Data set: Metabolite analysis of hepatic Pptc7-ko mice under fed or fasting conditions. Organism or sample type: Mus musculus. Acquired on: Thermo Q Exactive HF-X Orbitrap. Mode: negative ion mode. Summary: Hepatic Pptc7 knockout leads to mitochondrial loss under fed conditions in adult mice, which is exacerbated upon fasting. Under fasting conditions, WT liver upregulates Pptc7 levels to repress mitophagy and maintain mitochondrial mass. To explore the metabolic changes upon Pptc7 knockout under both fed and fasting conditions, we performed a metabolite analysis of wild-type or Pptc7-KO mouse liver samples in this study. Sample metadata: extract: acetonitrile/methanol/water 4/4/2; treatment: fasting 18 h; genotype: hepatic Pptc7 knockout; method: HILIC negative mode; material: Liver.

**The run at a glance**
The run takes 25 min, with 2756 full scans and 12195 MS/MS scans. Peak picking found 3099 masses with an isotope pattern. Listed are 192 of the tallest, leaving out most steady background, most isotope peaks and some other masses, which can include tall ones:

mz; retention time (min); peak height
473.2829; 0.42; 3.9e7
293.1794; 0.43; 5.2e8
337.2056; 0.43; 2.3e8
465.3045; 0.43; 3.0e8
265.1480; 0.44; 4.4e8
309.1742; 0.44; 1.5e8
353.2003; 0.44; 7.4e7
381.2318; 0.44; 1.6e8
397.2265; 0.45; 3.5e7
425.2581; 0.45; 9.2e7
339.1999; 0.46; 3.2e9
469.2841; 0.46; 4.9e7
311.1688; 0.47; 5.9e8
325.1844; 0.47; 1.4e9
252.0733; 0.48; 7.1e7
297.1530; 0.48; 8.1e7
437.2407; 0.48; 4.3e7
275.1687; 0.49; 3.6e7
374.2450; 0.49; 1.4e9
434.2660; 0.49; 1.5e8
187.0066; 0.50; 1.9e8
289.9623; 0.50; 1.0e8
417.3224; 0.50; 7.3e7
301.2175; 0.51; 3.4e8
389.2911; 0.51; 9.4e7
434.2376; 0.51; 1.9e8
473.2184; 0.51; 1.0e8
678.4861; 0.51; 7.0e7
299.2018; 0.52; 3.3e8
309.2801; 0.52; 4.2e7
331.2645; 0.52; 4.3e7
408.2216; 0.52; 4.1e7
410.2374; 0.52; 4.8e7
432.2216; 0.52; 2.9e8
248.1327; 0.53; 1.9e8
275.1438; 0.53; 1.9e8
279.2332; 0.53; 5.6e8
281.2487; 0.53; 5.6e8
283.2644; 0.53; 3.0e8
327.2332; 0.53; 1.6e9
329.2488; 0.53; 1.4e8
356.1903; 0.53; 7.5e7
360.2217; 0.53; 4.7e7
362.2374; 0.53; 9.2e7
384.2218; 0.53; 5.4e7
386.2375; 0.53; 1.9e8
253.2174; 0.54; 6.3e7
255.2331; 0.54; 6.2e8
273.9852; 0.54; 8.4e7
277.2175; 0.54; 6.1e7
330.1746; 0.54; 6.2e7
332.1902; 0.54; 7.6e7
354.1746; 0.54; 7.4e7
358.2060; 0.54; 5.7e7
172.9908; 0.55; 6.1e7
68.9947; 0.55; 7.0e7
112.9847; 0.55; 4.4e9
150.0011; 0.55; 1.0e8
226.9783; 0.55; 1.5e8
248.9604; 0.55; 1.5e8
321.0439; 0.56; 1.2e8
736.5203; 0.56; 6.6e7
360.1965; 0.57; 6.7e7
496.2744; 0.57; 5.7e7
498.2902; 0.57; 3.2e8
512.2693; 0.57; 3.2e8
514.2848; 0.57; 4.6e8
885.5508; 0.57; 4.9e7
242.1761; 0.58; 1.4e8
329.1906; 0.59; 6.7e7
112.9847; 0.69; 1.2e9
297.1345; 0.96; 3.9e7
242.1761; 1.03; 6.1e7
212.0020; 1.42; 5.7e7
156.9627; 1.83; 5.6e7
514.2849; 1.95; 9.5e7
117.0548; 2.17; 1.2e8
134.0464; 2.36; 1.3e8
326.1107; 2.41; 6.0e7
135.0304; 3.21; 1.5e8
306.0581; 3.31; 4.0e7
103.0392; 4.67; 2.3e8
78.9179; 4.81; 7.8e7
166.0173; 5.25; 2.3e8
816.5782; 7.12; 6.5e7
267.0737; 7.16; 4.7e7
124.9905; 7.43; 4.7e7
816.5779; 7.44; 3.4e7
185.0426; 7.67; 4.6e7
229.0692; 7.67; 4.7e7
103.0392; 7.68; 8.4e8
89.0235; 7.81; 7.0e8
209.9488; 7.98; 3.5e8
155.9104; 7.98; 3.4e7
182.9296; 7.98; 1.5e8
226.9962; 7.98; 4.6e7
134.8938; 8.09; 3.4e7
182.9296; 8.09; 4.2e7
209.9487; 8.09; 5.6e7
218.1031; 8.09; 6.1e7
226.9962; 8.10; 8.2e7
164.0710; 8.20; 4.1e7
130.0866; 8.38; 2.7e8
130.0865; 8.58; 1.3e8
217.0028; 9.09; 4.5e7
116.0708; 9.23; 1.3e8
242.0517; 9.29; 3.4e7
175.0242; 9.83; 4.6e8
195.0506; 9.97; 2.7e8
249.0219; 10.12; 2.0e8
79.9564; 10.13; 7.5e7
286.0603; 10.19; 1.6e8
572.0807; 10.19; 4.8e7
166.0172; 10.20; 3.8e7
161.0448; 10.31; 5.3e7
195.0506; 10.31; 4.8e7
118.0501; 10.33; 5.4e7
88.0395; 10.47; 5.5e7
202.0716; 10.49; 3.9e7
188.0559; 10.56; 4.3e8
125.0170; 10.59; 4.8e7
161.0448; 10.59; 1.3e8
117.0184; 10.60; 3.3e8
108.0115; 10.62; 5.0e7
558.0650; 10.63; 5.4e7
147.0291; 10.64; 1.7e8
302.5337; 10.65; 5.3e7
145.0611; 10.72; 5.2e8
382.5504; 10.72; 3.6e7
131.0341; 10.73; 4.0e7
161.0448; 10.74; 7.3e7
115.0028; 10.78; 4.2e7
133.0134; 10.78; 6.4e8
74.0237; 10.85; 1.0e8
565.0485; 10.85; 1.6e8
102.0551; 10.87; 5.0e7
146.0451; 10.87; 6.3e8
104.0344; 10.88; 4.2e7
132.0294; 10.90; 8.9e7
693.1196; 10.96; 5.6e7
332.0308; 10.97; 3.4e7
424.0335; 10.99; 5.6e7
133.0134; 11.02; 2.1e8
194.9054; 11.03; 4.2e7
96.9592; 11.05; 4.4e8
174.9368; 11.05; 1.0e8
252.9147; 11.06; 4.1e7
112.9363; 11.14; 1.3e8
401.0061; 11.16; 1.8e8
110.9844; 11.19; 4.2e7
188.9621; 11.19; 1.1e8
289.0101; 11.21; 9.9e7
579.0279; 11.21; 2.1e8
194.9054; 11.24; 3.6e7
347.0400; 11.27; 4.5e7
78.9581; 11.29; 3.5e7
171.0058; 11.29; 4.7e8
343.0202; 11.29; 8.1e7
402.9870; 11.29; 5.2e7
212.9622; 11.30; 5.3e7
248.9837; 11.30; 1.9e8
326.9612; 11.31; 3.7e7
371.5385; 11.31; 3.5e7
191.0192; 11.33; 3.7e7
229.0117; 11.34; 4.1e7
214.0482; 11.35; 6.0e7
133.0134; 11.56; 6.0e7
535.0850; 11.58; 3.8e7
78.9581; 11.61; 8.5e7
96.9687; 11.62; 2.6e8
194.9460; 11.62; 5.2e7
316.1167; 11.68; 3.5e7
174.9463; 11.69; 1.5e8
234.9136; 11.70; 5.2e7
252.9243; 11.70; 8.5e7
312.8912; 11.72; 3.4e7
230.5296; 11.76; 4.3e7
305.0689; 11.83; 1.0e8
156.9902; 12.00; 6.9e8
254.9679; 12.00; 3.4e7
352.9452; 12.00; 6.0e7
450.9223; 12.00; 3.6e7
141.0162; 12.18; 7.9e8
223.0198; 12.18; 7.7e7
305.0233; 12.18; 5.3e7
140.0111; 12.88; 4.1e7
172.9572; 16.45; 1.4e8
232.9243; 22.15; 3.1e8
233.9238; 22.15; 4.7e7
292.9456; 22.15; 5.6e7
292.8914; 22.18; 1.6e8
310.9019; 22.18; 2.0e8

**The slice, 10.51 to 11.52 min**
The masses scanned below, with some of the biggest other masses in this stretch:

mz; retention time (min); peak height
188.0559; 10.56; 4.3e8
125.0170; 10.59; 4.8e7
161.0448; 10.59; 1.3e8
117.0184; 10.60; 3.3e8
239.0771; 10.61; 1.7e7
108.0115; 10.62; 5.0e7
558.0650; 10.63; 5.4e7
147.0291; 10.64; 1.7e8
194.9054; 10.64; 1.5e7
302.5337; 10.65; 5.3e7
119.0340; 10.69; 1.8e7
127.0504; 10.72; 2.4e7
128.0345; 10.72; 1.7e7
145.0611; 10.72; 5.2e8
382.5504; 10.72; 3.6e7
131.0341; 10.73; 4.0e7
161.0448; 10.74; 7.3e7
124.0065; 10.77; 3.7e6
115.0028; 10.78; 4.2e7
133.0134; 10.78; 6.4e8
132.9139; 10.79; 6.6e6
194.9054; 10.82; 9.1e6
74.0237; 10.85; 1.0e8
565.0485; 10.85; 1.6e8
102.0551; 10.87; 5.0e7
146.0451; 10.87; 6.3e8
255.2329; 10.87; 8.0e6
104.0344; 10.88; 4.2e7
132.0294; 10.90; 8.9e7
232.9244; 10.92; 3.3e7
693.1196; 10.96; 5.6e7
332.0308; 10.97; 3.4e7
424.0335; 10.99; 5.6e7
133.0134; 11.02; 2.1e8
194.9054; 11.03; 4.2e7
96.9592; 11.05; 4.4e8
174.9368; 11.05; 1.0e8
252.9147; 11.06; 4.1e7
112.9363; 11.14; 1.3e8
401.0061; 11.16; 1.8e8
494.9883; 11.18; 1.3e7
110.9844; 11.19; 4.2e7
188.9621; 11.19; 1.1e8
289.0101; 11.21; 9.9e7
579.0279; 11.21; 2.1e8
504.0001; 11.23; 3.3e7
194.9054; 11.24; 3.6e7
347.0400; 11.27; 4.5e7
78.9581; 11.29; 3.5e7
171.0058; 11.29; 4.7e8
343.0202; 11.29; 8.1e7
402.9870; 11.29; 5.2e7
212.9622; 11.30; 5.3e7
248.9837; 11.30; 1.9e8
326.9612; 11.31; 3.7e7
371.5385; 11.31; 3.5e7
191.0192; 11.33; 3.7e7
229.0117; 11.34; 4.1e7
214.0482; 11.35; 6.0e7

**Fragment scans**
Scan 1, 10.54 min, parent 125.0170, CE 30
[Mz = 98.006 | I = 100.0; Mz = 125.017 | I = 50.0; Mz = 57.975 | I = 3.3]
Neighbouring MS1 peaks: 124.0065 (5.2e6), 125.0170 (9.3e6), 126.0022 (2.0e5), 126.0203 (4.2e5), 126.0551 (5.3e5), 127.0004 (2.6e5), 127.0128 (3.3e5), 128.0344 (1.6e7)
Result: Ion formula probably C5H5N2S-. Estimated probability 0.54.
Assigned peaks: m/z 98.006 C4H4NS- loss of HCN; m/z 125.017 precursor

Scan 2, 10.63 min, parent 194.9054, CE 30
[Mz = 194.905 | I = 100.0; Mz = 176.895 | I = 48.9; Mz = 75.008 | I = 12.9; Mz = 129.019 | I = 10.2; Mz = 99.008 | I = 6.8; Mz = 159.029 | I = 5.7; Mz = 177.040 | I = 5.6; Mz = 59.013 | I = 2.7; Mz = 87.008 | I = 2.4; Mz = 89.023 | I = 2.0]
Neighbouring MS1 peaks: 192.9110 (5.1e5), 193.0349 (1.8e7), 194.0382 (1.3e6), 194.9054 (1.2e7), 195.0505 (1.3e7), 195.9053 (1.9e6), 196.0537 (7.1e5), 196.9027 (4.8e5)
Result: Reads as inorganic or metal-containing ion. A better scan would help confirm this. Estimated probability 0.78. The spectrum may be mixed.

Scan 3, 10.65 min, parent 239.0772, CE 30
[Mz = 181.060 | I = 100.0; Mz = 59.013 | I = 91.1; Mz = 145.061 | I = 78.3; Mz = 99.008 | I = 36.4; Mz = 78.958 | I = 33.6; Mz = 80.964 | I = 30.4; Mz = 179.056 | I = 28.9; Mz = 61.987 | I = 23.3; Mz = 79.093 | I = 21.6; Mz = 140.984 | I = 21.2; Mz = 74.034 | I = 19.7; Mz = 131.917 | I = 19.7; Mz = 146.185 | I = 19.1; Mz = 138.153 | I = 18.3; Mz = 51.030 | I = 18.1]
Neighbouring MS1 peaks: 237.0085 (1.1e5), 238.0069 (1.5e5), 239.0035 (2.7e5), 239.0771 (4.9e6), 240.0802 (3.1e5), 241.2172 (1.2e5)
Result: Ion formula probably C8H15O8-. Much of the strong signal is not assigned to this ion.

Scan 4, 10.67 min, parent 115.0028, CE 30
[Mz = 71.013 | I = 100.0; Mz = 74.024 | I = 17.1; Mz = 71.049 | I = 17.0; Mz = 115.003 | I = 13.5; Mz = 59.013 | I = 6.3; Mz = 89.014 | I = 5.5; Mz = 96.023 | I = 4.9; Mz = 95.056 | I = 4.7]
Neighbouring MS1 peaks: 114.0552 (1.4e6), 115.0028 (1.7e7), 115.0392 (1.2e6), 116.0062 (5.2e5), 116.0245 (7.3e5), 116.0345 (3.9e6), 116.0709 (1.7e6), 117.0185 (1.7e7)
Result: Tentatively Fumaric acid, O=C(O)C=CC(=O)O (C4H4O4, [M-H]-). A better scan would help confirm this. Estimated probability 0.53.
Assigned peaks: m/z 59.013 C2H3O2- loss of C2O2; m/z 71.013 C3H3O2- loss of CO2; m/z 115.003 precursor
Possible structures for C4H4O4 [M-H]- (probability): Fumaric acid, O=C(O)C=CC(=O)O, p=53%; 5,5-dihydroxyfuran-2-one, O=C1C=CC(O)(O)O1, p=4%; none of these, p=43%

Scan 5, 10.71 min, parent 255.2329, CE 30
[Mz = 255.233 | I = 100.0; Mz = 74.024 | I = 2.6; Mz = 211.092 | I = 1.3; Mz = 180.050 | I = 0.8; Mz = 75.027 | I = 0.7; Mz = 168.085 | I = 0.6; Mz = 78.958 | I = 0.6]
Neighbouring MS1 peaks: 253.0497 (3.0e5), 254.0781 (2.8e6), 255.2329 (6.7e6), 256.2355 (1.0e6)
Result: Ion formula probably C16H31O2-.

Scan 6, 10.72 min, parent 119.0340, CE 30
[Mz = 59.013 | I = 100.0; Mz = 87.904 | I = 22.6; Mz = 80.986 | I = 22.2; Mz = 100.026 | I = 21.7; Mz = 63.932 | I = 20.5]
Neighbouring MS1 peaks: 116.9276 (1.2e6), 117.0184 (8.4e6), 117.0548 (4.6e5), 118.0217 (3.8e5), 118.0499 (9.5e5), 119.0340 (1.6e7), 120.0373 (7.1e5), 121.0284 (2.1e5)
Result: The ion at 59.013 would be the monomer if this is a proton-bound dimer. Precursor loses C2H4O2 to 59.013. No formula scored well. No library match.

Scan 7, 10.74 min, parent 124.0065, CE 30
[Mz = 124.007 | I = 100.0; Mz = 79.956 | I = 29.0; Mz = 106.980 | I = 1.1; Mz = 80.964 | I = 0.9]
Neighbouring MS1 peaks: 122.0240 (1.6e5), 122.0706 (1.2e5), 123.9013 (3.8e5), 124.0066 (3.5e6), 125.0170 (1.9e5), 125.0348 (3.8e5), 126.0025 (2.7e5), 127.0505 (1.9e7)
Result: Reads as inorganic or metal-containing ion. Estimated probability 0.80.

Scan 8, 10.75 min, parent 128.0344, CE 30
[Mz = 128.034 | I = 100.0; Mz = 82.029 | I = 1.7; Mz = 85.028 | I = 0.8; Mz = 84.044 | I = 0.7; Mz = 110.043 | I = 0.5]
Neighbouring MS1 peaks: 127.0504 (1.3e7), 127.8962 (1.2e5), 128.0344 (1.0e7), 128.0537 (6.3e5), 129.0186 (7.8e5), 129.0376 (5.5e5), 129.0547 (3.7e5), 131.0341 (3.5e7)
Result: Ion formula probably C5H6NO3-. A better scan would help confirm this. Estimated probability 0.88.
Assigned peaks: m/z 82.029 C4H4NO- loss of CH2O2; m/z 84.044 C4H6NO- loss of CO2; m/z 85.028 C4H5O2- loss of HNCO; m/z 128.034 precursor

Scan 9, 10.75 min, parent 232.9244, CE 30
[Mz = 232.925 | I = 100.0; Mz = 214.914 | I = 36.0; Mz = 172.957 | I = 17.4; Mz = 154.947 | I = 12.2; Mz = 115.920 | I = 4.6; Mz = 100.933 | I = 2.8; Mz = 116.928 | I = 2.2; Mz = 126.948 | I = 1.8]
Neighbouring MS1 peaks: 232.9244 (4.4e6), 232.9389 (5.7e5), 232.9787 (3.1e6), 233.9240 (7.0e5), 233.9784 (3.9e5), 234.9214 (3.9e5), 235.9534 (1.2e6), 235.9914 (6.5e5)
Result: Reads as inorganic or metal-containing ion. Estimated probability 0.80.

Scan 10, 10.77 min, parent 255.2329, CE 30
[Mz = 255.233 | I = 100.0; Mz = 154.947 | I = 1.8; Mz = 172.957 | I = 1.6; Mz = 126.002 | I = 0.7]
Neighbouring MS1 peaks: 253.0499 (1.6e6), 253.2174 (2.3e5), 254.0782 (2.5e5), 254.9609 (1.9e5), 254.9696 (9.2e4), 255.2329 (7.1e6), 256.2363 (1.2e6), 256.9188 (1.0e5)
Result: Composition C16H31O2-; not identified further.

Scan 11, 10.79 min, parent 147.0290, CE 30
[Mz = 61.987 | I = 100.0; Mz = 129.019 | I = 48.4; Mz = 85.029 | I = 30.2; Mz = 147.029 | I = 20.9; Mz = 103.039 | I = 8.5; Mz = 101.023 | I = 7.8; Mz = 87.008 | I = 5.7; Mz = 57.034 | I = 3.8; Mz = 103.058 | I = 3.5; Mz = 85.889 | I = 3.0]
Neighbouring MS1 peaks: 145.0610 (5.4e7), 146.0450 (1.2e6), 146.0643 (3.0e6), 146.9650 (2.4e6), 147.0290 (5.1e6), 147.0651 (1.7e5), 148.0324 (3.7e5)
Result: Composition C5H7O5-; not identified further. Much of the strong signal is not assigned to this ion.

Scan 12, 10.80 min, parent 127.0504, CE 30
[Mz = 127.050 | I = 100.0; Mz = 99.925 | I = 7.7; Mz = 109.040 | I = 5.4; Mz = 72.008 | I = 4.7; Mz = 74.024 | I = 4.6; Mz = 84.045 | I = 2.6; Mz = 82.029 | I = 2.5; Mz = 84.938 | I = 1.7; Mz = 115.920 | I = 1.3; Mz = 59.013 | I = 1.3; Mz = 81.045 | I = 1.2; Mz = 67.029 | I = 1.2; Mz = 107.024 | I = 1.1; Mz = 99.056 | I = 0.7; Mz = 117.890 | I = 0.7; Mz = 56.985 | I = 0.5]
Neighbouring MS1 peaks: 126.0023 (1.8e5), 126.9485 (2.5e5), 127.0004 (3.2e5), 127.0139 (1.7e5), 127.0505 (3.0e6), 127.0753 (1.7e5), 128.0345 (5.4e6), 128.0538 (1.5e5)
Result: Ion formula probably C5H7N2O2-. Estimated probability 0.89.
Assigned peaks: m/z 59.013 C2H3O2- loss of C3H4N2; m/z 67.029 C3H3N2- loss of C2H4O2; m/z 72.008 C2H2NO2- loss of C3H5N; m/z 74.024 C2H4NO2- loss of C3H3N; m/z 81.045 C4H5N2- loss of CH2O2; m/z 82.029 C4H4NO- loss of CH3NO; m/z 84.045 C4H6NO- loss of HNCO; m/z 99.056 C4H7N2O- loss of CO; m/z 109.040 C5H5N2O- loss of H2O; m/z 127.050 precursor

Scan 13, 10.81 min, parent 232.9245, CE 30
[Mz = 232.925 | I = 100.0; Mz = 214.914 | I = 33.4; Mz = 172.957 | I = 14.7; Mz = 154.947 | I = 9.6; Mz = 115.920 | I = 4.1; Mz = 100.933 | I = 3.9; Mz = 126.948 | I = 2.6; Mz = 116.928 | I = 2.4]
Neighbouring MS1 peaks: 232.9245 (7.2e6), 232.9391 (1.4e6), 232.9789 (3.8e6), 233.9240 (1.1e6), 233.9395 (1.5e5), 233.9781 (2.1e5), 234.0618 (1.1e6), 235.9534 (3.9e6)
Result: Reads as inorganic or metal-containing ion. Estimated probability 0.80.

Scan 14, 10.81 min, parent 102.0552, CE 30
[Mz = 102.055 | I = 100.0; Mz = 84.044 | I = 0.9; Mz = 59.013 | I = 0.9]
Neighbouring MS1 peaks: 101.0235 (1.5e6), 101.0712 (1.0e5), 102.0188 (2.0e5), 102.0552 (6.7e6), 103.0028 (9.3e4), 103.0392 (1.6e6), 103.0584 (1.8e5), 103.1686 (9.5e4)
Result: C4H8NO2-; most likely C4H9NO2 as [M-H]-. No structure assigned. A better scan would help confirm this. Estimated probability 0.86.
Assigned peaks: m/z 59.013 C2H3O2- loss of C2H5N; m/z 84.044 C4H6NO- loss of H2O; m/z 102.055 precursor

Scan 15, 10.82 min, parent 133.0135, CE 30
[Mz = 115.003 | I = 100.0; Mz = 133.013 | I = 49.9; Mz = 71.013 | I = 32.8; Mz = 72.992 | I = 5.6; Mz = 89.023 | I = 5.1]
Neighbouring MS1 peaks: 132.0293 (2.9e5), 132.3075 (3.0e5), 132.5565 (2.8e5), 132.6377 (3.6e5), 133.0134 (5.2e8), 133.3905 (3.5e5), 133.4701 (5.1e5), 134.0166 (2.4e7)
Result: Likely Malic acid, O=C(O)CC(O)C(=O)O or a close isomer (C4H6O5, [M-H]-). Estimated probability 0.82.
Assigned peaks: m/z 71.013 C3H3O2- loss of CH2O3; m/z 72.992 C2HO3- loss of C2H4O2; m/z 89.023 C3H5O3- loss of CO2; m/z 115.003 C4H3O4- loss of H2O; m/z 133.013 precursor
Possible structures for C4H6O5 [M-H]- (probability): Malic acid, O=C(O)CC(O)C(=O)O, p=36%; 2,3-dihydroxy-4-oxobutanoic acid, O=CC(O)C(O)C(=O)O, p=9%; 2,4,4-trihydroxybut-3-enoic acid, O=C(O)C(O)C=C(O)O, p=8%; 3,4,4-trihydroxybut-2-enoic acid, O=C(O)C=C(O)C(O)O, p=4%; none of these, p=43%

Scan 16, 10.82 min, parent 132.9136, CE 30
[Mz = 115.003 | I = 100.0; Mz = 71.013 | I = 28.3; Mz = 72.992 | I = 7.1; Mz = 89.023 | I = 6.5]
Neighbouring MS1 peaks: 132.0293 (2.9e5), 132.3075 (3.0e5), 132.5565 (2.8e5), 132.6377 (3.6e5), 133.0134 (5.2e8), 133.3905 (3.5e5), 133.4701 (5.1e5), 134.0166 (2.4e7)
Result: No formula scored well. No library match. The spectrum may be mixed.

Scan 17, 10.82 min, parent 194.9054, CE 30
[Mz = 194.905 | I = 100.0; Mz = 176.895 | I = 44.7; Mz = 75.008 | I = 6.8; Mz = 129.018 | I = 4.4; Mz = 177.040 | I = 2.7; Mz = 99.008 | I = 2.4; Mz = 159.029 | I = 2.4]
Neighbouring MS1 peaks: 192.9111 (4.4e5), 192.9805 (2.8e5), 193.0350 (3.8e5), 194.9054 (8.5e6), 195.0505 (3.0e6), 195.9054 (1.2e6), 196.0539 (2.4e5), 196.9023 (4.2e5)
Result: Reads as inorganic or metal-containing ion. A better scan would help confirm this. Estimated probability 0.78.

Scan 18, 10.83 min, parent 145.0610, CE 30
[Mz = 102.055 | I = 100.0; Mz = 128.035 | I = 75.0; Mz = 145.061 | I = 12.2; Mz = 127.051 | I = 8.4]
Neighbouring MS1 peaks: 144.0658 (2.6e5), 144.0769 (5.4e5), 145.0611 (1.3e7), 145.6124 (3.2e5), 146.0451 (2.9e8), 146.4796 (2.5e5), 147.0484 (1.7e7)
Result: [M-H]- of C5H10N2O3, probably Glutamine, NC(=O)CCC(N)C(=O)O. Estimated probability 0.83. Likely class: Carboxylic acids and derivatives.
Assigned peaks: m/z 102.055 C4H8NO2- loss of HNCO; m/z 127.051 C5H7N2O2- loss of H2O; m/z 128.035 C5H6NO3- loss of NH3; m/z 145.061 precursor
Possible structures for C5H10N2O3 [M-H]- (probability): Glutamine, NC(=O)CCC(N)C(=O)O, p=83%; none of these, p=17%

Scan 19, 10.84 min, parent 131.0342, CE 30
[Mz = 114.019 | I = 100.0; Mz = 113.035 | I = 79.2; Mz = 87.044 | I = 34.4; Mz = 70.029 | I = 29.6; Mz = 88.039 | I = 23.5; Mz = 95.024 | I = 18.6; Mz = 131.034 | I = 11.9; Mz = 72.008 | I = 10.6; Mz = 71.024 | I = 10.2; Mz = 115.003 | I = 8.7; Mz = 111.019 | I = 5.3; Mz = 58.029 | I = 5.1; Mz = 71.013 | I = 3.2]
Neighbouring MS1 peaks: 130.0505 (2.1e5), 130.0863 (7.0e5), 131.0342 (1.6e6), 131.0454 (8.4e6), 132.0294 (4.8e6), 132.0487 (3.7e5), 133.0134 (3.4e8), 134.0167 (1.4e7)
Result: Composition C5H7O4-; not identified further. Much of the strong signal is not assigned to this ion. The spectrum may be mixed.

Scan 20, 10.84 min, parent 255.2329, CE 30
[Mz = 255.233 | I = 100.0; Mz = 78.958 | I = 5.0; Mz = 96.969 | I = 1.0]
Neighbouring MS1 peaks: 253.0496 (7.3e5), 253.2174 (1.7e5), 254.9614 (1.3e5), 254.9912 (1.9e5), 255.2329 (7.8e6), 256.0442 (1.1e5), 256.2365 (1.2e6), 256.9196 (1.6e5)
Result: Composition C16H31O2-; not identified further. A better scan would help confirm this.

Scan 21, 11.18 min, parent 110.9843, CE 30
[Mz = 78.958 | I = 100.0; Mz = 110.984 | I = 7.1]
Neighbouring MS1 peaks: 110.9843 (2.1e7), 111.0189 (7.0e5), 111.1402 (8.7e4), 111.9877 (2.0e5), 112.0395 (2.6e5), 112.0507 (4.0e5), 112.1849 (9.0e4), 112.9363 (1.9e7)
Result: Ion formula probably CH4O4P-. This ion alone may not settle the call. Estimated probability 0.88.
Assigned peaks: m/z 78.958 O3P- loss of CH4O; m/z 110.984 precursor

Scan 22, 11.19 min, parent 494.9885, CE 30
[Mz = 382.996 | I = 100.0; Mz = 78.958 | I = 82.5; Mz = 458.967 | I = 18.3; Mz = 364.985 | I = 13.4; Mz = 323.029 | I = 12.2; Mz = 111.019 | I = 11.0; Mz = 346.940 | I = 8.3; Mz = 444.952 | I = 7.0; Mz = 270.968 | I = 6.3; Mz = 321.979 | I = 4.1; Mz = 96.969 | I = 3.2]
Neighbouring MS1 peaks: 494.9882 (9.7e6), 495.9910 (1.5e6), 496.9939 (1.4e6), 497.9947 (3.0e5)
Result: Reads as inorganic or metal-containing ion. Estimated probability 0.65.

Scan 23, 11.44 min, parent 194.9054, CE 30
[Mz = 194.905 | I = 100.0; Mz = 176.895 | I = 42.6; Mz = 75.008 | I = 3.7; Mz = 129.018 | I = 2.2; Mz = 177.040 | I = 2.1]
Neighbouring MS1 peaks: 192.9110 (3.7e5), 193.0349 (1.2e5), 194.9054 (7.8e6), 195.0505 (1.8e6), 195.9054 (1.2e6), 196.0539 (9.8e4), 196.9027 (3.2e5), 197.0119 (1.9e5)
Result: Reads as inorganic or metal-containing ion. A better scan would help confirm this. Estimated probability 0.78.

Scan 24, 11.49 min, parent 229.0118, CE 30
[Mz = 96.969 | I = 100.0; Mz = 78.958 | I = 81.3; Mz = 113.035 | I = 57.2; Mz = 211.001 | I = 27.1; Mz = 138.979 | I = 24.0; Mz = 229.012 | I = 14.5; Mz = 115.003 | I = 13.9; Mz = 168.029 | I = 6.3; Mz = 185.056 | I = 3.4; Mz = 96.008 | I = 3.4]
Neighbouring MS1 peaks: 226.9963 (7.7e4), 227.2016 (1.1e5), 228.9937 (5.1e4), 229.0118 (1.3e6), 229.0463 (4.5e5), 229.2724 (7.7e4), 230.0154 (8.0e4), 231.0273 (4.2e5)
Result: Tentatively Ribose-5-phosphate, O=CC(O)C(O)C(O)COP(=O)(O)O (C5H11O8P, [M-H]-). Estimated probability 0.56.
Assigned peaks: m/z 78.958 O3P-; m/z 96.969 H2O4P-; m/z 115.003 C4H3O4-; m/z 138.979 C2H4O5P- loss of C3H6O3; m/z 211.001 C5H8O7P- loss of H2O; m/z 229.012 precursor
Possible structures for C5H11O8P [M-H]- (probability): Ribose-5-phosphate, O=CC(O)C(O)C(O)COP(=O)(O)O, p=56%; Ribose 5-phosphate, O=P(O)(O)OCC1OC(O)C(O)C1O, p=8%; none of these, p=36%

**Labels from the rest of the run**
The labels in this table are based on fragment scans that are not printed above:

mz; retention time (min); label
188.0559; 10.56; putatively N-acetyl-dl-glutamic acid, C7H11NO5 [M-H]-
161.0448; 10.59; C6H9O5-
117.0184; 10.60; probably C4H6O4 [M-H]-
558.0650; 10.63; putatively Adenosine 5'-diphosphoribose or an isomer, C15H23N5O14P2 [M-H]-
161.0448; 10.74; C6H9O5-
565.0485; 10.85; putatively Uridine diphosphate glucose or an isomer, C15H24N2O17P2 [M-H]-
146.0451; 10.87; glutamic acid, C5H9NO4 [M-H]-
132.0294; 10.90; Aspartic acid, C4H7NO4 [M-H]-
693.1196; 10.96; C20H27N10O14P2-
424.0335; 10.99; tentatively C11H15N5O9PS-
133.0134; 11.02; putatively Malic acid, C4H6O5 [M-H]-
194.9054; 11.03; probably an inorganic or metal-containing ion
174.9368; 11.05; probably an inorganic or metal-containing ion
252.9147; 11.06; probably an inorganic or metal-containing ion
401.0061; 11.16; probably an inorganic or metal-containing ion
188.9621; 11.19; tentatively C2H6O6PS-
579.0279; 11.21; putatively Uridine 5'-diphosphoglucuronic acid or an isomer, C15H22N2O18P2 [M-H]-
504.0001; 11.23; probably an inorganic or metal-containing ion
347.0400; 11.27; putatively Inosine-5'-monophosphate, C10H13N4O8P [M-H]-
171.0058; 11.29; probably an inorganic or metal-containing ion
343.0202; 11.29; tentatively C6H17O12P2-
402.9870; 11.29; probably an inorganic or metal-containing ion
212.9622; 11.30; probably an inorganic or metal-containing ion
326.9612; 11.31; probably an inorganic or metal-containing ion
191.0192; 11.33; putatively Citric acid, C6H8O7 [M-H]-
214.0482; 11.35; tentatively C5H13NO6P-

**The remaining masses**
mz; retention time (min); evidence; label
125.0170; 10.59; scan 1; tentatively C5H5N2S-
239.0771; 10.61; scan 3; tentatively C8H15O8- (the spectrum may be mixed)
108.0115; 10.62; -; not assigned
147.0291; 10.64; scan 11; probably C5H7O5- (the spectrum may be mixed)
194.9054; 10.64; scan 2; probably an inorganic or metal-containing ion
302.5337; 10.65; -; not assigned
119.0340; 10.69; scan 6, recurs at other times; not assigned (perhaps background, or a peak's tail)
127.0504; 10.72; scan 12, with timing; probably [M-H-H2O]- of the molecule that gives 145.0611 (likely Glutamine)
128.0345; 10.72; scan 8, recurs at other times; tentatively C5H6NO3- (perhaps background, or a peak's tail)
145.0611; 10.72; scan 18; likely Glutamine, C5H10N2O3 [M-H]-
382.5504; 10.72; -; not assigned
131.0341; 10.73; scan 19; probably C5H7O4- (the spectrum may be mixed)
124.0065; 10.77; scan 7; probably an inorganic or metal-containing ion
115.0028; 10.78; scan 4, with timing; tentatively Fumaric acid, C4H4O4 [M-H]-, though it may just be [M-H-H2O]- of the molecule that gives 133.0134 (likely Malic acid or an isomer)
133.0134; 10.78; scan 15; likely Malic acid or an isomer, C4H6O5 [M-H]-
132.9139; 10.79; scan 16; not assigned
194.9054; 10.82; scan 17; probably an inorganic or metal-containing ion
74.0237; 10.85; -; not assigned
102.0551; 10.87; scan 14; probably C4H9NO2 [M-H]-
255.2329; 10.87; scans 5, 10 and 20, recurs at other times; tentatively C16H31O2- (perhaps background, or a peak's tail)
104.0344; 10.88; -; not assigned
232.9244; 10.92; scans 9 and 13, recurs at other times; probably an inorganic or metal-containing ion (perhaps background, or a peak's tail)
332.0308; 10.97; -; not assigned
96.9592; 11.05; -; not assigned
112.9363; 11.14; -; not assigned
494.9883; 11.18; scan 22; probably an inorganic or metal-containing ion
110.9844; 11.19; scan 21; tentatively CH4O4P-
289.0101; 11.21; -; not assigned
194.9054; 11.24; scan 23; probably an inorganic or metal-containing ion
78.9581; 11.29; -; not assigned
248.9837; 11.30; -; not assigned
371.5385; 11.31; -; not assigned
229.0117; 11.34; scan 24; tentatively Ribose-5-phosphate, C5H11O8P [M-H]-

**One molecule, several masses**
- At 10.72 min, 2 masses probably come from one molecule, likely Glutamine (C5H10N2O3): 145.0611 [M-H]- and 127.0504 [M-H-H2O]-.